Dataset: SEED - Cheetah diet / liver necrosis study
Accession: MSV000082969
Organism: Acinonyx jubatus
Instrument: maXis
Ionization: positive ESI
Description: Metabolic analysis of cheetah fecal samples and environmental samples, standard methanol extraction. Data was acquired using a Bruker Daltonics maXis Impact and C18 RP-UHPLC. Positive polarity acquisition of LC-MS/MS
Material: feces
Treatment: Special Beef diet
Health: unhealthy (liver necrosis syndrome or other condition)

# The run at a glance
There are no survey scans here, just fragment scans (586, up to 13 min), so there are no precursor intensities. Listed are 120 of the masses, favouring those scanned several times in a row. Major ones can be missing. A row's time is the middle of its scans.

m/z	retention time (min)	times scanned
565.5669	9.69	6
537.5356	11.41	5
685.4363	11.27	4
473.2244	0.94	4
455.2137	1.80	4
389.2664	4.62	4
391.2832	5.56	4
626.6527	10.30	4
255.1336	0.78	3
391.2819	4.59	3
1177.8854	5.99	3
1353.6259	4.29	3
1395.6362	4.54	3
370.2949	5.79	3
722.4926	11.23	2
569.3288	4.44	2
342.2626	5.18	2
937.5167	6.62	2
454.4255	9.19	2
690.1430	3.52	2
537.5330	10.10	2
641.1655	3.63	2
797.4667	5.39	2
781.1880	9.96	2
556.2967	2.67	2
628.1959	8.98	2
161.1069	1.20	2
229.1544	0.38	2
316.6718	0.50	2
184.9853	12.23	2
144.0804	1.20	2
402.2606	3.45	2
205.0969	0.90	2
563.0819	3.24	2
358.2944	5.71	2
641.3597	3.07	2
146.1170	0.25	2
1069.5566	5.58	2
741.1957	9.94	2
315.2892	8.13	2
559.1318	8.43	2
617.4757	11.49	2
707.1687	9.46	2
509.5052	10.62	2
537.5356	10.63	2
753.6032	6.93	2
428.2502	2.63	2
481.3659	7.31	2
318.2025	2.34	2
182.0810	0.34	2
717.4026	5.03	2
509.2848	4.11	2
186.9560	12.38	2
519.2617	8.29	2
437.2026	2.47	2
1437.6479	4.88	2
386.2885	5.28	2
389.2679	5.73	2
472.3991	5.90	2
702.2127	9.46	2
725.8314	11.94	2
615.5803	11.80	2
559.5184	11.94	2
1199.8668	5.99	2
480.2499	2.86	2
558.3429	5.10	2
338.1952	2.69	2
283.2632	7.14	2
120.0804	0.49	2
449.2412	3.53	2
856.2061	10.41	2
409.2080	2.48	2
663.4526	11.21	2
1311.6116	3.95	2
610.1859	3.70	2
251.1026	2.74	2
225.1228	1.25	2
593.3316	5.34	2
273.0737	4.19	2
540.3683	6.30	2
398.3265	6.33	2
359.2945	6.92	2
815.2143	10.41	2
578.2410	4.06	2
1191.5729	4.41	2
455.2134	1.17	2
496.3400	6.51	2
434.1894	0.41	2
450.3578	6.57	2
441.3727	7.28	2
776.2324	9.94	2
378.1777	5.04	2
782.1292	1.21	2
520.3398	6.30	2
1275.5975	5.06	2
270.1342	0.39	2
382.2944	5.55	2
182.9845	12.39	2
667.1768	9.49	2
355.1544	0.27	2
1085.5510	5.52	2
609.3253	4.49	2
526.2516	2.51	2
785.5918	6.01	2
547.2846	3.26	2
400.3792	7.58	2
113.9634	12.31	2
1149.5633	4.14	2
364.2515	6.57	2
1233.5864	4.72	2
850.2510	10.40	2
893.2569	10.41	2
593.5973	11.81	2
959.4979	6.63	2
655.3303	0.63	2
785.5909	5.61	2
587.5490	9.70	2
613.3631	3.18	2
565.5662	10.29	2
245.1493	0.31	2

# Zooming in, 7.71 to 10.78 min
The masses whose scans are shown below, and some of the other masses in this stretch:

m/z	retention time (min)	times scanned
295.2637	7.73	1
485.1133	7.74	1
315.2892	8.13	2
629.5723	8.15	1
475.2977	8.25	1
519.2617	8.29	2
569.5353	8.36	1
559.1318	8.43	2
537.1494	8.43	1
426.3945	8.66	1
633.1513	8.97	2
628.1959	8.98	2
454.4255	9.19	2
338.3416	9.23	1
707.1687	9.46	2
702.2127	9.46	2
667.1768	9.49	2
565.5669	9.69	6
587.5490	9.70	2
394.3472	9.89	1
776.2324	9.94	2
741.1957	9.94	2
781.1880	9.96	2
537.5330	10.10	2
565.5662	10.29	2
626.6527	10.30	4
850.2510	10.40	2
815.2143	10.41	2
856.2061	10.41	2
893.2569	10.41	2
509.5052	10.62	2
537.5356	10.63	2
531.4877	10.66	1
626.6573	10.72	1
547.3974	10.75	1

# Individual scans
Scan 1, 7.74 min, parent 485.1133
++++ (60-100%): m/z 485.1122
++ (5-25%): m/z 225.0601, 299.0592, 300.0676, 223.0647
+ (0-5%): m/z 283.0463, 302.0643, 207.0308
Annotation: Likely siloxane background ion.

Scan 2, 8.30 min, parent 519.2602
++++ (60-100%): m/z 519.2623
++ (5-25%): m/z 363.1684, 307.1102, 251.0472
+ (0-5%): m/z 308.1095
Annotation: Tentative composition C24H40N4NaO5S+. Another ion of the same compound would help confirm this.

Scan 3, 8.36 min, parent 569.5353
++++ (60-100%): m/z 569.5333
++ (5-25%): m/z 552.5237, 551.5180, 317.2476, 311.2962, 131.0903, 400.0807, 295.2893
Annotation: Likely inorganic or metal-containing ion. A better scan would help confirm this.

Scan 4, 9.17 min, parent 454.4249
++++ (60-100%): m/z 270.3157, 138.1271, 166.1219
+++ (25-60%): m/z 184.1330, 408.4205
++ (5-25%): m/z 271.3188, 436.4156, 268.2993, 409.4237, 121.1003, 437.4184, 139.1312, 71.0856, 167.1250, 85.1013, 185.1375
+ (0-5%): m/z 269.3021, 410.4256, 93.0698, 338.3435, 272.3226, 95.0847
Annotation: [M+H]+ of C28H55NO3; a weak lead is 10-(octadecylamino)-10-oxodecanoic acid, CCCCCCCCCCCCCCCCCCNC(=O)CCCCCCCCC(=O)O or something close to it.

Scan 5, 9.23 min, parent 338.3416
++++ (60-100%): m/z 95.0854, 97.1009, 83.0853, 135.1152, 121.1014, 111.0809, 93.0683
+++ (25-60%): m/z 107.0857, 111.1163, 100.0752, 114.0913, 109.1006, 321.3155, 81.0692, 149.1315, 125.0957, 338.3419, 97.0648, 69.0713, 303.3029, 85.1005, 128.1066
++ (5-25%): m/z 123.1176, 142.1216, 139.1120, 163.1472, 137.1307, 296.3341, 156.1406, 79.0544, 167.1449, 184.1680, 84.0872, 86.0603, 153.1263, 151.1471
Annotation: Likely formula C22H43NO ([M+H]+, ion C22H44NO+).

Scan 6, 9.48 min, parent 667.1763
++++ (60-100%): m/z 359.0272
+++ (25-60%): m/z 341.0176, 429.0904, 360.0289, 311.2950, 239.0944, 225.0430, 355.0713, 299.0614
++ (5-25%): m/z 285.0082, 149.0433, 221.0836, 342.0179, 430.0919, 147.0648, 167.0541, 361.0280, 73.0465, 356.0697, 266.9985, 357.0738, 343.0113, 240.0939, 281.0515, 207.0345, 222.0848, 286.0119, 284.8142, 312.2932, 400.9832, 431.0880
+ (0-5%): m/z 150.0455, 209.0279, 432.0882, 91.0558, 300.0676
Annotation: Likely siloxane background ion.

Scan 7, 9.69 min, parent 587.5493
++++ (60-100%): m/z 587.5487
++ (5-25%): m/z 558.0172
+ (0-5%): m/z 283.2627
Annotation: Composition C36H72N2NaO2+; not identified further. Another ion of the same compound would help confirm this.

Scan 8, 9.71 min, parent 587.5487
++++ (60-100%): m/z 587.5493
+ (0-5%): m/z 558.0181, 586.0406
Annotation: Composition C36H72N2NaO2+; not identified further. Another ion of the same compound would help confirm this.

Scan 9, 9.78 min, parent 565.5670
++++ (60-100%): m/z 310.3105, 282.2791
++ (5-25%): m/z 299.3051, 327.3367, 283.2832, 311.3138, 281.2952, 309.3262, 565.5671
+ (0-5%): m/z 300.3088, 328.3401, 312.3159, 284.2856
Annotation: Assigned product ions: 327.3367 C20H43N2O+, 310.3105 C20H40NO+, 299.3051 C18H39N2O+, 282.2791 C18H36NO+. [M+H]+ of C36H72N2O2; probably N-[2-(hexadecanoylamino)ethyl]octadecanamide, CCCCCCCCCCCCCCCCCC(=O)NCCNC(=O)CCCCCCCCCCCCCCC or a near isomer.

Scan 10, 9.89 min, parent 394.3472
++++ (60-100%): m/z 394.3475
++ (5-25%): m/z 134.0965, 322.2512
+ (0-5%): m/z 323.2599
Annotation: Likely DODPA, CC(C)(C)CC(C)(C)c1ccc(Nc2ccc(C(C)(C)CC(C)(C)C)cc2)cc1 (C28H43N, [M+H]+).
Ranked candidates for C28H43N [M+H]+:
  DODPA, CC(C)(C)CC(C)(C)c1ccc(Nc2ccc(C(C)(C)CC(C)(C)C)cc2)cc1, p=0.70
  CCCCCC(C)(C)c1ccc(Nc2ccc(C(C)(C)CCCCC)cc2)cc1, p=0.12
  CCC(C)(C)C(C)(C)c1ccc(Nc2ccc(C(C)(C)C(C)(C)CC)cc2)cc1, p=0.04
  not listed, p=0.14

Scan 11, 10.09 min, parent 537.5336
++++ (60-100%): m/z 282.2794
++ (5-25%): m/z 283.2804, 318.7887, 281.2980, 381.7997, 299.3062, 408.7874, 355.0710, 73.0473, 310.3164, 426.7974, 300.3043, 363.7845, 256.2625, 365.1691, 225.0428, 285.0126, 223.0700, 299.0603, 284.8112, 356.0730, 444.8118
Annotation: Assigned ions: 299.3062 C18H39N2O+, 282.2794 C18H36NO+, 256.2625 C16H34NO+. [M+H]+ of C34H68N2O2; a weak lead is N-[2-(hexadecanoylamino)ethyl]hexadecanamide, CCCCCCCCCCCCCCCC(=O)NCCNC(=O)CCCCCCCCCCCCCCC or something close to it.

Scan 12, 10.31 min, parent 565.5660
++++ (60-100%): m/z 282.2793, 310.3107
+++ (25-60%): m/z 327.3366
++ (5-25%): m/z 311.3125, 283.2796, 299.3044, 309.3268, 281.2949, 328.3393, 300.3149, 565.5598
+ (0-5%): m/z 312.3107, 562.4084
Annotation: [M+H]+ of C36H72N2O2; probably N-[2-(hexadecanoylamino)ethyl]octadecanamide, CCCCCCCCCCCCCCCCCC(=O)NCCNC(=O)CCCCCCCCCCCCCCC or a near isomer.

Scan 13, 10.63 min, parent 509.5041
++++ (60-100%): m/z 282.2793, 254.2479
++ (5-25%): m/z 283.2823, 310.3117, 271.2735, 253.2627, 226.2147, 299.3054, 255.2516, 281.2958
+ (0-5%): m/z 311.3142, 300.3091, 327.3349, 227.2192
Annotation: Fragments: 310.3117 C20H40NO+, 282.2793 C18H36NO+, 271.2735 C16H35N2O+, 254.2479 C16H32NO+, 253.2627 C16H33N2+, 226.2147 C14H28NO+. [M+H]+ of C32H64N2O2; a weak lead is N-[2-(tetradecanoylamino)ethyl]hexadecanamide, CCCCCCCCCCCCCCCC(=O)NCCNC(=O)CCCCCCCCCCCCC or something close to it.

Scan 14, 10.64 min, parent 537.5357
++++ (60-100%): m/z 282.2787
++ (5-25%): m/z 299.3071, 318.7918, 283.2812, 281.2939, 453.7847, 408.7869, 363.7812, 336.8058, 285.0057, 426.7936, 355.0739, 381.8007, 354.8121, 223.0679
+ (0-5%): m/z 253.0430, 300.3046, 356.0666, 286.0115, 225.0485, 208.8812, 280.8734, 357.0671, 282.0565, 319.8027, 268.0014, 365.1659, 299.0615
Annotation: [M+H]+ of C34H68N2O2; a weak lead is N-[2-(hexadecanoylamino)ethyl]hexadecanamide, CCCCCCCCCCCCCCCC(=O)NCCNC(=O)CCCCCCCCCCCCCCC or something close to it. Class: Fatty Acyls.

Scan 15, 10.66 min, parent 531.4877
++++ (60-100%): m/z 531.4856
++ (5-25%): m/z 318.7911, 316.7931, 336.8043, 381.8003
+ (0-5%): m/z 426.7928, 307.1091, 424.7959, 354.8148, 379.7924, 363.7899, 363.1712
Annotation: Elutes with scan 13, and the two masses fit one molecule, C32H64N2O2, as [M+H]+ there and [M+Na]+ here. That would make the ion C32H64N2NaO2+.

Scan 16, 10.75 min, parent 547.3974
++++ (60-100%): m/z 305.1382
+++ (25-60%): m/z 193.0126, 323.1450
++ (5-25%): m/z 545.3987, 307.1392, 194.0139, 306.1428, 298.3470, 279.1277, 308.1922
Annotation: Likely formula C33H54O6 ([M+H]+, ion C33H55O6+). Class: Benzene and substituted derivatives.
Ranked candidates for C33H54O6 [M+H]+:
  Tris(2-ethylhexyl)trimellitate, CCCCC(CC)COC(=O)c1ccc(C(=O)OCC(CC)CCCC)c(C(=O)OCC(CC)CCCC)c1, p=0.27
  trioctyl benzene-1,2,4-tricarboxylate, CCCCCCCCOC(=O)c1ccc(C(=O)OCCCCCCCC)c(C(=O)OCCCCCCCC)c1, p=0.19
  tris(6-methylheptyl) benzene-1,2,4-tricarboxylate, CC(C)CCCCCOC(=O)c1ccc(C(=O)OCCCCCC(C)C)c(C(=O)OCCCCCC(C)C)c1, p=0.05
  trioctan-2-yl benzene-1,2,4-tricarboxylate, CCCCCCC(C)OC(=O)c1ccc(C(=O)OC(C)CCCCCC)c(C(=O)OC(C)CCCCCC)c1, p=0.04
  not listed, p=0.45

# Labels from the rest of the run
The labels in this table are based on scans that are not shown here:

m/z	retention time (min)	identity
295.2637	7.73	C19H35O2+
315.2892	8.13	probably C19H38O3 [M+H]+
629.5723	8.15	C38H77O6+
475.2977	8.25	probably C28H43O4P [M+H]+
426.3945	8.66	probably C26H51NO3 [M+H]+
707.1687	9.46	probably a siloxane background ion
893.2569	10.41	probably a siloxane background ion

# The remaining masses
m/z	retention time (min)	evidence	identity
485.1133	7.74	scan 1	probably a siloxane background ion
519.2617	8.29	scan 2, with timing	tentatively C24H40N4NaO5S+, though it may just be [M+2Na-H]+ of the molecule that gives 475.2977 (C28H43O4P)
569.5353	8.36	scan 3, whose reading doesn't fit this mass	no label
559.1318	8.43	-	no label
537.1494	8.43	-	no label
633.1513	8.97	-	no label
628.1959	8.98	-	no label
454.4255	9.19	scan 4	tentatively 10-(octadecylamino)-10-oxodecanoic acid or an isomer, C28H55NO3 [M+H]+, usually a lab contaminant
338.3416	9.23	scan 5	probably C22H43NO [M+H]+
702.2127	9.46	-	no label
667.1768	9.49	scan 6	probably a siloxane background ion
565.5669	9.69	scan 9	likely N-[2-(hexadecanoylamino)ethyl]octadecanamide or an isomer, C36H72N2O2 [M+H]+, usually a lab contaminant
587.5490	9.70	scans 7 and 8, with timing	probably [M+Na]+ of the molecule that gives 565.5669 (likely N-[2-(hexadecanoylamino)ethyl]octadecanamide or an isomer), usually a lab contaminant
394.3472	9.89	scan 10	likely DODPA, C28H43N [M+H]+, usually a lab contaminant
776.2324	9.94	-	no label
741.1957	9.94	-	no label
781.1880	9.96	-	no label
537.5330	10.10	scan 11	tentatively N-[2-(hexadecanoylamino)ethyl]hexadecanamide or an isomer, C34H68N2O2 [M+H]+, usually a lab contaminant
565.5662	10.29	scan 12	likely N-[2-(hexadecanoylamino)ethyl]octadecanamide or an isomer, C36H72N2O2 [M+H]+, usually a lab contaminant
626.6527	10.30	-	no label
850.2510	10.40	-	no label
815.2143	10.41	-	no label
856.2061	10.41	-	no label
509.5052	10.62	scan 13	tentatively N-[2-(tetradecanoylamino)ethyl]hexadecanamide or an isomer, C32H64N2O2 [M+H]+, usually a lab contaminant
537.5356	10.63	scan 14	tentatively N-[2-(hexadecanoylamino)ethyl]hexadecanamide or an isomer, C34H68N2O2 [M+H]+, usually a lab contaminant
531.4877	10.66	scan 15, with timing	probably [M+Na]+ of the molecule that gives 509.5052 (C32H64N2O2), usually a lab contaminant
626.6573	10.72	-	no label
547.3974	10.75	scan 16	probably C33H54O6 [M+H]+

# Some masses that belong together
- At 9.69 min, 2 masses probably come from one molecule, likely N-[2-(hexadecanoylamino)ethyl]octadecanamide or an isomer (C36H72N2O2), usually a lab contaminant: 565.5669 [M+H]+ and 587.5490 [M+Na]+.
- At 10.62 min, 2 masses probably come from one molecule, tentatively N-[2-(tetradecanoylamino)ethyl]hexadecanamide or an isomer (C32H64N2O2), usually a lab contaminant: 509.5052 [M+H]+ and 531.4877 [M+Na]+.